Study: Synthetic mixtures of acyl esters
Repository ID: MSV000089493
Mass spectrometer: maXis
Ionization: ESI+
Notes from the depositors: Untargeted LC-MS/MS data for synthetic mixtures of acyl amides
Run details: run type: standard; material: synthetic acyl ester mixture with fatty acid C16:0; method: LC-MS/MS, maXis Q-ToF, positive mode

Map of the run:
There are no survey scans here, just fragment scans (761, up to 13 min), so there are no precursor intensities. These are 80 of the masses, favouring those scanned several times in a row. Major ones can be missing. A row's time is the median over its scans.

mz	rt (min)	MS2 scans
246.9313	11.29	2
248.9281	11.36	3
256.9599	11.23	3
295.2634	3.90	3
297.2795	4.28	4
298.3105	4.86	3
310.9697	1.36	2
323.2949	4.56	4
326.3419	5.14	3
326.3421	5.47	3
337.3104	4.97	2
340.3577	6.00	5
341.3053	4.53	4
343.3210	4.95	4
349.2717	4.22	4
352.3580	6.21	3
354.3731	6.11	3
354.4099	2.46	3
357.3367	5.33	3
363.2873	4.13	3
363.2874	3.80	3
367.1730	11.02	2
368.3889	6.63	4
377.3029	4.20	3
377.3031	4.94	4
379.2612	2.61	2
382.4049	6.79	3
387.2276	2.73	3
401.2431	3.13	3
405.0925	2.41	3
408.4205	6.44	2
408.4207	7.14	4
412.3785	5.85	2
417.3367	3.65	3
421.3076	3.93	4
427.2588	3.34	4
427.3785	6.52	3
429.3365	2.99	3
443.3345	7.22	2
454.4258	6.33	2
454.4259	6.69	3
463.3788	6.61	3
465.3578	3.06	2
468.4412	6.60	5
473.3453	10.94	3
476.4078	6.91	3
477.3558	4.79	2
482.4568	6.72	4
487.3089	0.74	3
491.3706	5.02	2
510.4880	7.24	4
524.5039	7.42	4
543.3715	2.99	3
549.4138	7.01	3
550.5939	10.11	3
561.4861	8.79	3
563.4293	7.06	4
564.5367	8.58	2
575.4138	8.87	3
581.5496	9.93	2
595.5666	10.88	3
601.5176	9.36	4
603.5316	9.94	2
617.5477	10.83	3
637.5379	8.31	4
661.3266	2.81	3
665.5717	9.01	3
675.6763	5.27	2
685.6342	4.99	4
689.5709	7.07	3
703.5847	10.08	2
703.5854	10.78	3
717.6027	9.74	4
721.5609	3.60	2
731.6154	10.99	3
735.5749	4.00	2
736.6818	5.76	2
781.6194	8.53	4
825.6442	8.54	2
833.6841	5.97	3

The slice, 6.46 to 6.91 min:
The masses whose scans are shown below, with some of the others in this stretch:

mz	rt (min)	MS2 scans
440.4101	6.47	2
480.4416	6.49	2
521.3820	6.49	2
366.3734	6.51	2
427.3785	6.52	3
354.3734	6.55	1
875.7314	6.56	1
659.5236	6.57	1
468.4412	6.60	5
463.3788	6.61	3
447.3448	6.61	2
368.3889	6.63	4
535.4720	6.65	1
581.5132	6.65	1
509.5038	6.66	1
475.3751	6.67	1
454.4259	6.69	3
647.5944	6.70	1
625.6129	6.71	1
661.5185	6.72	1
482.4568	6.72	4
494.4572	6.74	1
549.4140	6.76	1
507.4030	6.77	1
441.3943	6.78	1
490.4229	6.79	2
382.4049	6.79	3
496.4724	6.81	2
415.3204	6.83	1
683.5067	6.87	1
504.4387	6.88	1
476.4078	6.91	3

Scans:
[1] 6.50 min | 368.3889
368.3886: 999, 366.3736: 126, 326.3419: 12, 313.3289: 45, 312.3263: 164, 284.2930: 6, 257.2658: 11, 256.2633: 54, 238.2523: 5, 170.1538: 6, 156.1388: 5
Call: Ion C24H50NO+, likely [M+H]+ of C24H49NO; structure open.
Structure candidates for C24H49NO [M+H]+, most likely first: N,N-dibutylhexadecanamide, CCCCCCCCCCCCCCCC(=O)N(CCCC)CCCC, p=6% | CCCCCCCCCCCCCCCC(=O)N(CC(C)C)CC(C)C (in silico), p=6% | CCCCCCCCCCCCCCCC(=O)N(C(C)CC)C(C)CC (in silico), p=5% | not listed, p=83%
Peak assignments: 368.3886 = C24H50NO+ precursor | 326.3419 = C21H44NO+ loss of C3H6 | 312.3263 = C20H42NO+ loss of C4H8 | 256.2633 = C16H34NO+

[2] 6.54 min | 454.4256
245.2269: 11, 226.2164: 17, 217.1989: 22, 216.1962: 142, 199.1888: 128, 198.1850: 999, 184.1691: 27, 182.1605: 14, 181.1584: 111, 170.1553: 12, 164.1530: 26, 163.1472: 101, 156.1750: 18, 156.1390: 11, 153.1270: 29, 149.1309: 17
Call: Composition C28H56NO3+; not identified further. Class: Fatty Acyls.
Peak assignments: 216.1962 = C12H26NO2+ | 198.1850 = C12H24NO+ | 181.1584 = C12H21O+ | 163.1472 = C12H19+

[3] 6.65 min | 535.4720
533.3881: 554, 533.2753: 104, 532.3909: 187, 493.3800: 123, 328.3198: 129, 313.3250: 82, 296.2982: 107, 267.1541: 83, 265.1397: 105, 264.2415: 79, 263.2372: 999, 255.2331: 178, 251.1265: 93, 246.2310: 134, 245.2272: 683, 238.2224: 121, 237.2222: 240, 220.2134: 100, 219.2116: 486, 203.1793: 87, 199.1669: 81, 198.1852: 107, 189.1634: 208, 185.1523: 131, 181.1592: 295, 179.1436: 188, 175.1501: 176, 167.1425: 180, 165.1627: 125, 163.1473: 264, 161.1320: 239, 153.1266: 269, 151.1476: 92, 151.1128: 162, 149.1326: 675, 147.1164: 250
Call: Composition C34H63O4+; not identified further.

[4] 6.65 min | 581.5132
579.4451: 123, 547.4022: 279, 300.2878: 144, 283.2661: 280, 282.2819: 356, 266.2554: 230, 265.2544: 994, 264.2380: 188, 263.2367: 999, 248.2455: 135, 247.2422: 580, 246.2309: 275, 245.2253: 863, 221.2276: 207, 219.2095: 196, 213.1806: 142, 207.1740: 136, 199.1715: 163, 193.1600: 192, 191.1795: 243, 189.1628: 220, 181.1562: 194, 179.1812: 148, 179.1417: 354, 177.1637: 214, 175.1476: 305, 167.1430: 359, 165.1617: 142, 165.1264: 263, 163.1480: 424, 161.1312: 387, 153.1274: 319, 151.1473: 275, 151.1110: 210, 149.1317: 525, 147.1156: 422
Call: Ion C36H69O5+, likely [M+H]+ of C36H68O5; structure open. Class: Fatty Acyls.
Structure candidates for C36H68O5 [M+H]+, most likely first: 12-(12-hydroxyoctadecanoyloxy)octadec-9-enoic acid, CCCCCCC(O)CCCCCCCCCCC(=O)OC(CC=CCCCCCCCC(=O)O)CCCCCC, p=12% | [(Z,12R)-12-hydroxyoctadec-9-enoyl] 12-hydroxyoctadecanoate, CCCCCCC(O)CC=CCCCCCCCC(=O)OC(=O)CCCCCCCCCCC(O)CCCCCC, p=5% | 10-[(E)-17-carboxyheptadec-6-en-9-yl]oxyoctadecanoic acid, CCCCCC=CCC(CCCCCCCCC(=O)O)OC(CCCCCCCC)CCCCCCCCC(=O)O, p=4% | not listed, p=79%
Peak assignments: 263.2367 = C18H31O+ | 247.2422 = C18H31+ | 245.2253 = C18H29+ | 207.1740 = C14H23O+ | 191.1795 = C14H23+ | 189.1628 = C14H21+ | 177.1637 = C13H21+ | 175.1476 = C13H19+ | 167.1430 = C11H19O+ | 165.1264 = C11H17O+ | 163.1480 = C12H19+ | 153.1274 = C10H17O+ | 151.1473 = C11H19+ | 151.1110 = C10H15O+ | 149.1317 = C11H17+

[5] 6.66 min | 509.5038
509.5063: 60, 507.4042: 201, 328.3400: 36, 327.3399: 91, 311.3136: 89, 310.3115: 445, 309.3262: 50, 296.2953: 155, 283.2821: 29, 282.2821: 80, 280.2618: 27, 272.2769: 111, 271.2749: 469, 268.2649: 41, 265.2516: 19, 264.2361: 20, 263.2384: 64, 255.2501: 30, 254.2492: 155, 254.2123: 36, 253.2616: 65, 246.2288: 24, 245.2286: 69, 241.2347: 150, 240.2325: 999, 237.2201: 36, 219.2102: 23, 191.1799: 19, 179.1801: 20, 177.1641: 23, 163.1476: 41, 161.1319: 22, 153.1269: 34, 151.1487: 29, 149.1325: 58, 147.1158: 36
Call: Ion C32H65N2O2+, likely [M+H]+ of C32H64N2O2; structure open. A better scan would help confirm this.
Structure candidates for C32H64N2O2 [M+H]+, most likely first: N-[4-(tetradecanoylamino)butyl]tetradecanamide, CCCCCCCCCCCCCC(=O)NCCCCNC(=O)CCCCCCCCCCCCC, p=35% | not listed, p=65%
Peak assignments: 509.5063 = C32H65N2O2+ precursor | 309.3262 = C20H41N2+ | 296.2953 = C19H38NO+ | 271.2749 = C16H35N2O+ | 240.2325 = C15H30NO+ | 163.1476 = C12H19+ | 149.1325 = C11H17+

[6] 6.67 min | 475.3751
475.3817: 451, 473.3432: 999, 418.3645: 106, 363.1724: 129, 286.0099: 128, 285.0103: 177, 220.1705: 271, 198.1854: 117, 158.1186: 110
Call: Tentative composition C28H52NaO4+. A better scan would help confirm this. Much of the strong signal is not assigned to this ion.

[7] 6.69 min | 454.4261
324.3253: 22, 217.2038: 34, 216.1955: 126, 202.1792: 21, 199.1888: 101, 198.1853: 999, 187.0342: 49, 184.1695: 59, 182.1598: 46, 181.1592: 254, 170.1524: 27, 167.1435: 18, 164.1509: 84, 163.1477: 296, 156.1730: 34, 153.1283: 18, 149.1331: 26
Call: Composition C28H56NO3+; not identified further. Class: Fatty Acyls.
Peak assignments: 216.1955 = C12H26NO2+ | 198.1853 = C12H24NO+ | 184.1695 = C11H22NO+ | 181.1592 = C12H21O+ | 163.1477 = C12H19+

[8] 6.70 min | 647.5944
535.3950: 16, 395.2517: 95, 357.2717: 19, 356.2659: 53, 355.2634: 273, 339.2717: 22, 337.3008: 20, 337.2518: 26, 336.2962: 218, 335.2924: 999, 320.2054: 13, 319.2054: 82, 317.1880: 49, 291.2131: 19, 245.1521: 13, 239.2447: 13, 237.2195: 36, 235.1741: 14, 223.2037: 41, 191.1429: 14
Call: Tentative composition C40H80NaO4+.
Peak assignments: 335.2924 = C20H40NaO2+ | 223.2037 = C13H28NaO+

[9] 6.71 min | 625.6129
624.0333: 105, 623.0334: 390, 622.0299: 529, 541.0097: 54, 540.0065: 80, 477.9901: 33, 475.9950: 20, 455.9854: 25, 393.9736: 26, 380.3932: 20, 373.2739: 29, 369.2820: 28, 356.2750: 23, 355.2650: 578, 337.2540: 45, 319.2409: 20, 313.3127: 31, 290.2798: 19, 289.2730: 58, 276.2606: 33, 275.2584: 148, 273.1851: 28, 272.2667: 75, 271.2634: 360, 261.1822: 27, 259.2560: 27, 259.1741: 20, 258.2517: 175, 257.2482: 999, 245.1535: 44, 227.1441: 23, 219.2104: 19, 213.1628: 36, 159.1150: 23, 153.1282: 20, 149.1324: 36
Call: Tentative composition C40H81O4+. Much of the strong signal is not assigned to this ion.

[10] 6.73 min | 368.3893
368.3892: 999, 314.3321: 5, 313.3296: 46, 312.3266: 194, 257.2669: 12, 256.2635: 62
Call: Ion C24H50NO+, likely [M+H]+ of C24H49NO; structure open.
Peak assignments: 368.3892 = C24H50NO+ precursor | 312.3266 = C20H42NO+ loss of C4H8 | 256.2635 = C16H34NO+

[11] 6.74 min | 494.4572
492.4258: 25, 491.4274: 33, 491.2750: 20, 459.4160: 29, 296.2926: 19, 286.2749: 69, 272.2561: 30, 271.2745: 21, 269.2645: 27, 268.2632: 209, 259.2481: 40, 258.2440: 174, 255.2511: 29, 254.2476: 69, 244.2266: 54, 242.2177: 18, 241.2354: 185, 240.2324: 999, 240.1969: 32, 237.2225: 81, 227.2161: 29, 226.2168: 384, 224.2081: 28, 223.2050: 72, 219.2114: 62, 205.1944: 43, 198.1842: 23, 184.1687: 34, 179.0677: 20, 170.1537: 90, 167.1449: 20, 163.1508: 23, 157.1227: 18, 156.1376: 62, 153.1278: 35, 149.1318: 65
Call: Tentative composition C31H60NO3+.
Peak assignments: 268.2632 = C17H34NO+ | 254.2476 = C16H32NO+ | 244.2266 = C14H30NO2+ | 240.2324 = C15H30NO+ | 226.2168 = C14H28NO+ | 223.2050 = C15H27O+ | 219.2114 = C16H27+ | 205.1944 = C15H25+ | 170.1537 = C10H20NO+ | 156.1376 = C9H18NO+ | 149.1318 = C11H17+

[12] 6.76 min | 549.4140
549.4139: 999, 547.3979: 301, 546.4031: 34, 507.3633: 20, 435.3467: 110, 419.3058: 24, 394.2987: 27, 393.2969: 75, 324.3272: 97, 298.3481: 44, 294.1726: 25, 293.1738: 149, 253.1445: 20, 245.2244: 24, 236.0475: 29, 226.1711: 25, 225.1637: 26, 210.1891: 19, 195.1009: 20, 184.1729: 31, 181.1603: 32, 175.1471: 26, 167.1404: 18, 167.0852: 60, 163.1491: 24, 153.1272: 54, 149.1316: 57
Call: Tentative composition C31H58NaO6+. A better scan would help confirm this.

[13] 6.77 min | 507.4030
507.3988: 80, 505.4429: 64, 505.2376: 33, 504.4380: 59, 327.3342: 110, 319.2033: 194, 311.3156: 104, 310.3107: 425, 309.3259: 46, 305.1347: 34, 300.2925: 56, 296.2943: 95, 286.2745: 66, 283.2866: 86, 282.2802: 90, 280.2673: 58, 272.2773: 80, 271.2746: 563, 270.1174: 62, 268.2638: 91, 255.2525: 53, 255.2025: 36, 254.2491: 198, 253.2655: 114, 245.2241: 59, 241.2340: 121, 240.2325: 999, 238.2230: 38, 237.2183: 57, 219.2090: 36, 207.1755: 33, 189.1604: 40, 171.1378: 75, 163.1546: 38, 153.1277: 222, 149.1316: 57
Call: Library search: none. Formula: undetermined. Low-mass fragments fit 171.1378 C10H19O2+, 153.1277 C10H17O+.

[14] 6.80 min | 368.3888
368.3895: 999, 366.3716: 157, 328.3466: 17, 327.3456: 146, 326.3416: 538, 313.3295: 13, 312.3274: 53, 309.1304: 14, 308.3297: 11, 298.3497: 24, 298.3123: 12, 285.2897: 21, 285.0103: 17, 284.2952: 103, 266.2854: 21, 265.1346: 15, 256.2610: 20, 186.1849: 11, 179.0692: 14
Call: Tentative composition C24H50NO+. A better scan would help confirm this.
Peak assignments: 368.3895 = C24H50NO+ precursor | 326.3416 = C21H44NO+ loss of C3H6 | 284.2952 = C18H38NO+ loss of C6H12

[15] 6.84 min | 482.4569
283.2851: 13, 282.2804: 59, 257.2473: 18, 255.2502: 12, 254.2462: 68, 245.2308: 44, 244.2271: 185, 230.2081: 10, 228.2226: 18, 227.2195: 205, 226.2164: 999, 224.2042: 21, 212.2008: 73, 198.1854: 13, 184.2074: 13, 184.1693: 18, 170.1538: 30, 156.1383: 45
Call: Ion C30H60NO3+, likely [M+H]+ of C30H59NO3; structure open. Class: Fatty Acyls.
Structure candidates for C30H59NO3 [M+H]+, most likely first: CCCCCCCCCCCCCCCC(=O)OCCNC(=O)CCCCCCCCCCC (in silico), p=16% | not listed, p=84%
Peak assignments: 244.2271 = C14H30NO2+ | 226.2164 = C14H28NO+ | 212.2008 = C13H26NO+ | 156.1383 = C9H18NO+

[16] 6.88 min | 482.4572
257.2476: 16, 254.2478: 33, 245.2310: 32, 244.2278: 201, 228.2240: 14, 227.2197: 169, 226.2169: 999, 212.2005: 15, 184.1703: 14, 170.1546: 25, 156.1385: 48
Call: Composition C30H60NO3+; not identified further. Class: Fatty Acyls.
Peak assignments: 244.2278 = C14H30NO2+ | 226.2169 = C14H28NO+ | 156.1385 = C9H18NO+

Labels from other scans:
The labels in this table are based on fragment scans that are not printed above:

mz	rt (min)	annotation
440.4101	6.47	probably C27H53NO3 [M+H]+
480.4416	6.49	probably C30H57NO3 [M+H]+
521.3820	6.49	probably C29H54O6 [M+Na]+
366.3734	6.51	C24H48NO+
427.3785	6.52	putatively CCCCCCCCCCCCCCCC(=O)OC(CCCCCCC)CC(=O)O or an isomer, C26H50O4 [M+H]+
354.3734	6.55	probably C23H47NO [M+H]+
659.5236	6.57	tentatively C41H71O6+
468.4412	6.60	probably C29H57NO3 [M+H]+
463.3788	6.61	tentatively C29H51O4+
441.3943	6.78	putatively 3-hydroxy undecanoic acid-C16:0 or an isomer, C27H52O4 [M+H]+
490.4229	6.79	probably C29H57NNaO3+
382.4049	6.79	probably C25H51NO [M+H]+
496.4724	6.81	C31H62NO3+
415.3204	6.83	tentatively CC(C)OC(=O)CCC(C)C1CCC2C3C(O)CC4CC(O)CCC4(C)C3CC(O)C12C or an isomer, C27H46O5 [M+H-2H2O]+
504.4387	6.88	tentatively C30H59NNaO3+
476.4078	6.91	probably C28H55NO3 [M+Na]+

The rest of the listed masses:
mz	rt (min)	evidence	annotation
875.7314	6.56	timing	probably [2M+Na]+ of the molecule that gives 427.3785 (putatively CCCCCCCCCCCCCCCC(=O)OC(CCCCCCC)CC(=O)O or an isomer)
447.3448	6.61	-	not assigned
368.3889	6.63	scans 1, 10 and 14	probably C24H49NO [M+H]+
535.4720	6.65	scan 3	probably C34H63O4+
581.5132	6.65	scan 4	probably C36H68O5 [M+H]+
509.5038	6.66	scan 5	probably C32H64N2O2 [M+H]+
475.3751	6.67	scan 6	tentatively C28H52NaO4+ (the spectrum may be mixed)
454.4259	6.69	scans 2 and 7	C28H56NO3+
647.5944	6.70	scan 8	tentatively C40H80NaO4+
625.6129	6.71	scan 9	tentatively C40H81O4+ (the spectrum may be mixed)
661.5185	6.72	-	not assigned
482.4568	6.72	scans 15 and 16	probably C30H59NO3 [M+H]+
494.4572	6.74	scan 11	tentatively C31H60NO3+
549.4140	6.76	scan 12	tentatively C31H58NaO6+
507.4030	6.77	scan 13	not assigned
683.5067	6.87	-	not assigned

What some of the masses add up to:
- At 6.52 min, 2 masses probably come from one molecule, putatively CCCCCCCCCCCCCCCC(=O)OC(CCCCCCC)CC(=O)O or an isomer (C26H50O4): 427.3785 [M+H]+ and 875.7314 [2M+Na]+.